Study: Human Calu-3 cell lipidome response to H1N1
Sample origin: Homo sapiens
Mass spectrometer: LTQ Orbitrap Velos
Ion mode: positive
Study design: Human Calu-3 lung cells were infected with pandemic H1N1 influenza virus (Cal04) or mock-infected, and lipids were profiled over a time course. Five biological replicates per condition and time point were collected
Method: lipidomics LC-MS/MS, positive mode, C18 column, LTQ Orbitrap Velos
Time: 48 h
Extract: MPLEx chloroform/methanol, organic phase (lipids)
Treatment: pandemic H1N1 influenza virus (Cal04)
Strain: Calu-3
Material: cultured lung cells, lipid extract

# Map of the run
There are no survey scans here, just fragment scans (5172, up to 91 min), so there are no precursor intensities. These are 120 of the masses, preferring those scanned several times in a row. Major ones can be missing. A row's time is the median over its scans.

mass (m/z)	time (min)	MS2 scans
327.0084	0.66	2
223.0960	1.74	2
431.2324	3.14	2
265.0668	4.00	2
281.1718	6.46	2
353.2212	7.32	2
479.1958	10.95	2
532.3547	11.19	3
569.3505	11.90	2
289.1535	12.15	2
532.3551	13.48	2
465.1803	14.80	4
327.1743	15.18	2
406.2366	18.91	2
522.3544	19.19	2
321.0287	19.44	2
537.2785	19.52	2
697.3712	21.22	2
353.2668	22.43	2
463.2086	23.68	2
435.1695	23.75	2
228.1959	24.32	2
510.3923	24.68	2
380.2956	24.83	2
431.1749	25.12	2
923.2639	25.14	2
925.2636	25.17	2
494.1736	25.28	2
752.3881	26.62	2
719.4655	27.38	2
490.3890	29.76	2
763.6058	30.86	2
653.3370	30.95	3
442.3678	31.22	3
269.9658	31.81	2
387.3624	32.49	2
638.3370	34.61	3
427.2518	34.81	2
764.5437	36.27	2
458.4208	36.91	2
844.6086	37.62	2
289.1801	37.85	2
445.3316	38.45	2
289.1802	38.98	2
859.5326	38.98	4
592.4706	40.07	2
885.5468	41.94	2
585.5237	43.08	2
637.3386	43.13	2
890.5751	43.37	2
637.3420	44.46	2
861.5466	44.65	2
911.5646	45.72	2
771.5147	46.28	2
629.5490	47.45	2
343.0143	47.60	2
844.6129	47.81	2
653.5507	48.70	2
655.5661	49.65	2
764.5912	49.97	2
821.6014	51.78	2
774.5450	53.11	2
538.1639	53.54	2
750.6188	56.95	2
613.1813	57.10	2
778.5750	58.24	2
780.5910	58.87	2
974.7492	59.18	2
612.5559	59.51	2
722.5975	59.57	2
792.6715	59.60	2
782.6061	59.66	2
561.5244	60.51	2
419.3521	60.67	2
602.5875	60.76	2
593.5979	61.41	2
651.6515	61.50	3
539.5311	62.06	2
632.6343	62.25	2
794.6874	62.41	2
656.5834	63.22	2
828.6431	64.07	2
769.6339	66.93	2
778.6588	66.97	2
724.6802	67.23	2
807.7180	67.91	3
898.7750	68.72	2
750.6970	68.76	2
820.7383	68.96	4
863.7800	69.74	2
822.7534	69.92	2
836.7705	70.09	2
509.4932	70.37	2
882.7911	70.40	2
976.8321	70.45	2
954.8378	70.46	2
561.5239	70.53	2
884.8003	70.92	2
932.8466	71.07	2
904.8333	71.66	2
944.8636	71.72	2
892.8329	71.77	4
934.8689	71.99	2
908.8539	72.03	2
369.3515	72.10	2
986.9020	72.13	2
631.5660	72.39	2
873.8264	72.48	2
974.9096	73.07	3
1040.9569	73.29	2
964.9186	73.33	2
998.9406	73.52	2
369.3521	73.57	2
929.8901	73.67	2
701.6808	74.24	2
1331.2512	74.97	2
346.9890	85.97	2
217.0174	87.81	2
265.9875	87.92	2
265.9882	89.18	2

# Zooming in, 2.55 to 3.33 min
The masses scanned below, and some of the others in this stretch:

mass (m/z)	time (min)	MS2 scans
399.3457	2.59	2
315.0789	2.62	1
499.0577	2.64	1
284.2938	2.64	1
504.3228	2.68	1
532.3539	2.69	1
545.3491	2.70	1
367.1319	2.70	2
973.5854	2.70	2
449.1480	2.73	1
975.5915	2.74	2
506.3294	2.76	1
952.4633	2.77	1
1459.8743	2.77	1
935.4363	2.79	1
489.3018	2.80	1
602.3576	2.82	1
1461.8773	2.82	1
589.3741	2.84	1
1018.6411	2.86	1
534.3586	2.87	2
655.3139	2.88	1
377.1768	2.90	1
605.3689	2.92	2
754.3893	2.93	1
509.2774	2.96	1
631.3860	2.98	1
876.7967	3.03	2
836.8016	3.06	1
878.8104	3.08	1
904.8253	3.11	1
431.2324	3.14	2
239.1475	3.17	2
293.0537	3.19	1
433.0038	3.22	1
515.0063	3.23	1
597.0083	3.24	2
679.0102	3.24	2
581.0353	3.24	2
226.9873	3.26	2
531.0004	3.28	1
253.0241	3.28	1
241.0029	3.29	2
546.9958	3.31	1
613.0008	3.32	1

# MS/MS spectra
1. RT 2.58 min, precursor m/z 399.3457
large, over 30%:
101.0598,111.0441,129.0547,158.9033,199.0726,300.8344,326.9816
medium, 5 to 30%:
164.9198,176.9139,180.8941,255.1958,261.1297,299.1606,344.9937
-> Fragments: 129.0547 C6H9O3+, 111.0441 C6H7O2+, 101.0598 C5H9O2+. Likely formula C24H46O4 ([M+H]+, ion C24H47O4+). Some main peaks are unassigned, so the spectrum may be mixed.

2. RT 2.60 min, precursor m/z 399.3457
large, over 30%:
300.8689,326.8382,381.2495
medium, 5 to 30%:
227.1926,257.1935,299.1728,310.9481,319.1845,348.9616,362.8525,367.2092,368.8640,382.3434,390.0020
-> Ion formula C24H47O4+; adduct and structure open. This scan alone may not settle the call. Some main peaks are unassigned, so the spectrum may be mixed.

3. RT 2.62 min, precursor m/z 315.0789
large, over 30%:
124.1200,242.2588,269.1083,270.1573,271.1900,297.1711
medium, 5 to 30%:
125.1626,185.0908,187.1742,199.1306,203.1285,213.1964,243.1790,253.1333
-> Best ion formula, uncertain: C10H16N2NaO8+. This ion alone may not settle the call. Some main peaks are unassigned, so the spectrum may be mixed.

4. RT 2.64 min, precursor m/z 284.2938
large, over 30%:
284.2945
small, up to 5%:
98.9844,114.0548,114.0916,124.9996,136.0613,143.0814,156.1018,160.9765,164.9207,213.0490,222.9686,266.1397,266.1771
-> By mass alone: 114.0916 C6H12NO+. No confident formula. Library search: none.

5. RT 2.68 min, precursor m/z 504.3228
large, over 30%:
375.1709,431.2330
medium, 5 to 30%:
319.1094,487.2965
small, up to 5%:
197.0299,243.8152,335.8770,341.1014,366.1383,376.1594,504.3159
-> Precursor loses NH3 to 487.2965. Likely formula C29H43O4P ([M+NH4]+, ion C29H47NO4P+). Estimated probability 0.73.
Candidates for C29H43O4P [M+NH4]+, with the chance of each: CC(C)(C)c1cc2c(c(C(C)(C)C)c1)OP(=O)(O)Oc1c(cc(C(C)(C)C)cc1C(C)(C)C)C2, p=36%; something else, p=64%

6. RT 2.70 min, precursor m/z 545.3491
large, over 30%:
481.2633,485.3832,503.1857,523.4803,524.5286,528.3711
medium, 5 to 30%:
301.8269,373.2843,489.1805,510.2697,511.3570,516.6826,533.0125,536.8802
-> Best ion formula, uncertain: C31H50N2O4P+. This ion alone may not settle the call. Some main peaks are unassigned, so the spectrum may be mixed.

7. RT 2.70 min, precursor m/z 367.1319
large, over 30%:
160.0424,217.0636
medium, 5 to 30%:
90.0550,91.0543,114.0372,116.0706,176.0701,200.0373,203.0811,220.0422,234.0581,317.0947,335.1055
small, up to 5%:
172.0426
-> Precursor loses CH4O to 335.1055. Peaks explained: 220.0422 C11H10NO2S+, 160.0424 C6H10NO2S+, 114.0372 C5H8NS+, 90.0550 C3H8NO2+. Likely COC(=O)C(NC(=O)Cc1ccccc1)C1NC(C(=O)O)C(C)(C)S1 (C17H22N2O5S, [M+H]+). Estimated probability 0.72.
Candidates for C17H22N2O5S [M+H]+, with the chance of each: COC(=O)C(NC(=O)Cc1ccccc1)C1NC(C(=O)O)C(C)(C)S1, p=72%; something else, p=28%

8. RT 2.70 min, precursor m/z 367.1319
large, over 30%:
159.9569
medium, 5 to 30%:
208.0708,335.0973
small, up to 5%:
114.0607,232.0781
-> [M+H]+ of C17H22N2O5S; best candidate, uncertain: COC(=O)C(NC(=O)Cc1ccccc1)C1NC(C(=O)O)C(C)(C)S1. This scan alone may not settle the call. Estimated probability 0.67.
Candidates for C17H22N2O5S [M+H]+, with the chance of each: COC(=O)C(NC(=O)Cc1ccccc1)C1NC(C(=O)O)C(C)(C)S1, p=67%; something else, p=33%

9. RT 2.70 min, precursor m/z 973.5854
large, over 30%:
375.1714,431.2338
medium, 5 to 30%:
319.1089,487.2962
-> Best ion formula, uncertain: C58H87O8P2+. Estimated probability 0.83.

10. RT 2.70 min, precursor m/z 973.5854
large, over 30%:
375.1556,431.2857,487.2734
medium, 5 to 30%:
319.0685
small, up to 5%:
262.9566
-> Best ion formula, uncertain: C58H87O8P2+. This scan alone may not settle the call. Estimated probability 0.82.

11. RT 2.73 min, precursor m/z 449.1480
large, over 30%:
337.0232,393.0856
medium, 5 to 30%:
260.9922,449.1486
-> Precursor loses C4H8 to 393.0856. Best ion formula, uncertain: C19H31O8P2+. This scan alone may not settle the call. Estimated probability 0.71.
Candidates for C19H30O8P2 [M+H]+, with the chance of each: CC(C)(C)c1ccc(OP2(=O)OCC3(COP(=O)(O)OC3)CO2)c(C(C)(C)C)c1, p=32%; something else, p=68%

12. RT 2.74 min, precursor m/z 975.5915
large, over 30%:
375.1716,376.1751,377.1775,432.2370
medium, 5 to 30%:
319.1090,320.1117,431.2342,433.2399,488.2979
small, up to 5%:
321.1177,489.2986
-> Best ion formula, uncertain: C58H87O8P2+. What was isolated is the M+2 isotope of that ion. Estimated probability 0.67.

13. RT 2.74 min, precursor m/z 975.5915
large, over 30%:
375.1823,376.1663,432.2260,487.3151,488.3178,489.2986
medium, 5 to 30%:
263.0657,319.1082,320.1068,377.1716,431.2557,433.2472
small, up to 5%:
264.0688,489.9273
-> Best ion formula, uncertain: C58H87O8P2+. What was isolated is the M+2 isotope of that ion. Estimated probability 0.59.

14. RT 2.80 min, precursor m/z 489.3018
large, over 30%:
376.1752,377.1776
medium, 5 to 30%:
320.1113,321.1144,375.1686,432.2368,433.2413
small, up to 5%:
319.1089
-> No confident formula. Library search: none.

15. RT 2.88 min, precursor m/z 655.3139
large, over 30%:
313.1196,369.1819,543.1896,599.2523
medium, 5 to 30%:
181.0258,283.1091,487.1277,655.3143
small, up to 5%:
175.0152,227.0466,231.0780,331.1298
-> Precursor loses C4H8 to 599.2523. Tentative formulas, best first: C40H44N2NaO5+, score 0.54. Top candidate: [M+Na]+ of C40H44N2O5. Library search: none.

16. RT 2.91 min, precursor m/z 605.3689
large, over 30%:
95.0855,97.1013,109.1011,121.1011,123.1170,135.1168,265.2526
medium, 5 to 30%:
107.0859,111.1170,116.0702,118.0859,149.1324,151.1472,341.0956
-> By mass alone: 135.1168 C10H15+, 121.1011 C9H13+, 109.1011 C8H13+, 97.1013 C7H13+, 95.0855 C7H11+. No confident formula. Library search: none.

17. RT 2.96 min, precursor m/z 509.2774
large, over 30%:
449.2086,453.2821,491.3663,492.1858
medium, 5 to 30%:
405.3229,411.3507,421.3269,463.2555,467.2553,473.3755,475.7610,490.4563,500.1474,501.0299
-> Best ion formula, uncertain: C29H43NaO4P+. This ion alone may not settle the call.

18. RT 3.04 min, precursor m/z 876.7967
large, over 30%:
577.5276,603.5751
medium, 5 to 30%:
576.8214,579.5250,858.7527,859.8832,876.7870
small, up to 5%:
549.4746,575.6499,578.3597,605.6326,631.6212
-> Ion formula C55H106NO6+; adduct and structure open. This scan alone may not settle the call.

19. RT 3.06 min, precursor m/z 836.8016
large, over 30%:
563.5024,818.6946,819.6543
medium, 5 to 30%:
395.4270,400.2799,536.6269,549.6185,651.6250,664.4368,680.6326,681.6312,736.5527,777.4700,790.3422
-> Best ion formula, uncertain: C53H106NO5+. This scan alone may not settle the call.

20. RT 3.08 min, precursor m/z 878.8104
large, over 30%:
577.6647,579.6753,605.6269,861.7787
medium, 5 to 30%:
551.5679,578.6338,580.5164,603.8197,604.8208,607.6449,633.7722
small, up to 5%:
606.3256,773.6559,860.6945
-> Best ion formula, uncertain: C55H106NO6+. What was isolated is the M+2 isotope of that ion.

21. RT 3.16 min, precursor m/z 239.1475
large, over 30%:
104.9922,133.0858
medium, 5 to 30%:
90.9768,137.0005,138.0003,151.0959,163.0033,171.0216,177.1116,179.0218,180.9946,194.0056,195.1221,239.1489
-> Ion formula C10H23O6+; adduct and structure open. This scan alone may not settle the call. Some main peaks are unassigned, so the spectrum may be mixed.

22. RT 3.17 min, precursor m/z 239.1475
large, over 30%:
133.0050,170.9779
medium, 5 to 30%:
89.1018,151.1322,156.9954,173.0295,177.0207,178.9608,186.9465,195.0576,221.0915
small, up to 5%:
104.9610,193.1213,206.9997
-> Best ion formula, uncertain: C10H23O6+. This scan alone may not settle the call. Some main peaks are unassigned, so the spectrum may be mixed.

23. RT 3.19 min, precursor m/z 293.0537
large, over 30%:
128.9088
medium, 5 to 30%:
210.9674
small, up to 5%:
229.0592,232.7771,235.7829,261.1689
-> Reads as inorganic or metal-containing ion. Estimated probability 0.65.

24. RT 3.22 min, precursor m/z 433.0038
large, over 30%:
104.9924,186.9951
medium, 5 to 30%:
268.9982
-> Probably not a sample metabolite as such: salt cluster ion, C10H15O10Na6+. Estimated probability 0.87.

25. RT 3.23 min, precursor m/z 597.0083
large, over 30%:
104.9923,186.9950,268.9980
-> Probably not a sample metabolite as such: salt cluster ion, C14H21O14Na8+. Estimated probability 0.94.

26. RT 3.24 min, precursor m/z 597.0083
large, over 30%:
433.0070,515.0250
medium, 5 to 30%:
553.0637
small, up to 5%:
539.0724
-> Probably not a sample metabolite as such: salt cluster ion, C14H21O14Na8+. This scan alone may not settle the call. Estimated probability 0.92.

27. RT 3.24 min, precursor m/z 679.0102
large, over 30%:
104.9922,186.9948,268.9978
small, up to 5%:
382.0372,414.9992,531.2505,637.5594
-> Probably not a sample metabolite as such: salt cluster ion, C16H24O16Na9+. Estimated probability 0.62.

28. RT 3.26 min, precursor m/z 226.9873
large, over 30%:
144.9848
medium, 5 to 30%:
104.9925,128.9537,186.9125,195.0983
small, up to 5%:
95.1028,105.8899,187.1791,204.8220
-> Probably not a sample metabolite as such: salt cluster ion, C4H7O5Na4+. Estimated probability 0.97.

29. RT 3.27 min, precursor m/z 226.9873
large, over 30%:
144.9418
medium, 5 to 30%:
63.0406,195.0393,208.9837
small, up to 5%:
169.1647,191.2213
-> Probably not a sample metabolite as such: salt cluster ion, C4H7O5Na4+. This scan alone may not settle the call. Estimated probability 0.95.

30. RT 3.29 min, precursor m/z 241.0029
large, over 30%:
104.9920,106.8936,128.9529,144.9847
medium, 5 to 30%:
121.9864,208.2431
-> Reads as inorganic or metal-containing ion. Estimated probability 0.65.

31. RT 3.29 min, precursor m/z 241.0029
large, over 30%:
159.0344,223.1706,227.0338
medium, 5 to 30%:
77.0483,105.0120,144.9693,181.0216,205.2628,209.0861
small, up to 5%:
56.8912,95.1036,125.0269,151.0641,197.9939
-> Reads as inorganic or metal-containing ion. This scan alone may not settle the call. Estimated probability 0.72.

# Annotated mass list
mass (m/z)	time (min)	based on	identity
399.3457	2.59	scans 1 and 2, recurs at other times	probably C24H46O4 [M+H]+ (the spectrum may be mixed) (perhaps background, or a peak's tail)
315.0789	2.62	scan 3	tentatively C10H16N2NaO8+ (the spectrum may be mixed)
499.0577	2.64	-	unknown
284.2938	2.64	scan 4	unknown
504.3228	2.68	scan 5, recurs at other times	probably C29H43O4P [M+NH4]+ (perhaps background, or a peak's tail)
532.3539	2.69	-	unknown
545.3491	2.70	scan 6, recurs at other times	tentatively C31H50N2O4P+ (the spectrum may be mixed) (perhaps background, or a peak's tail)
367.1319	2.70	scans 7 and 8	likely COC(=O)C(NC(=O)Cc1ccccc1)C1NC(C(=O)O)C(C)(C)S1, C17H22N2O5S [M+H]+
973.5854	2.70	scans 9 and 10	tentatively C58H87O8P2+
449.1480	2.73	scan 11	tentatively C19H31O8P2+
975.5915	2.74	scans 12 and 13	perhaps an isotope peak of C58H87O8P2+
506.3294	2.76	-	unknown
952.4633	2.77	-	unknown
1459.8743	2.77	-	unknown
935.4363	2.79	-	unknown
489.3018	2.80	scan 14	unknown
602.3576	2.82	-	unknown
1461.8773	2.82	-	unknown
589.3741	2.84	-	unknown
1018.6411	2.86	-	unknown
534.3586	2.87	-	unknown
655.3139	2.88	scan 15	unknown
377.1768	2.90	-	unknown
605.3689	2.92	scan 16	unknown
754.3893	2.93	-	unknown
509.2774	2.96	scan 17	tentatively C29H43NaO4P+
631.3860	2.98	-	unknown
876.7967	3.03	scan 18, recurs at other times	probably C55H106NO6+ (perhaps background, or a peak's tail)
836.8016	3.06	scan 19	tentatively C53H106NO5+
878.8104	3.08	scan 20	perhaps an isotope peak of C55H106NO6+
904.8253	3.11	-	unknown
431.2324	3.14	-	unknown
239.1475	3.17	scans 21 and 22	probably C10H23O6+ (the spectrum may be mixed)
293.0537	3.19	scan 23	probably an inorganic or metal-containing ion
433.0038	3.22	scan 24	probably a salt cluster ion
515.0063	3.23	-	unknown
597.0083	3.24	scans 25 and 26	probably a salt cluster ion
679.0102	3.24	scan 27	probably a salt cluster ion
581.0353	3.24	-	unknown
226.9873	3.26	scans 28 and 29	probably a salt cluster ion
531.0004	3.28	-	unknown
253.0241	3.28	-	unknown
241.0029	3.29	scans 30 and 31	probably an inorganic or metal-containing ion
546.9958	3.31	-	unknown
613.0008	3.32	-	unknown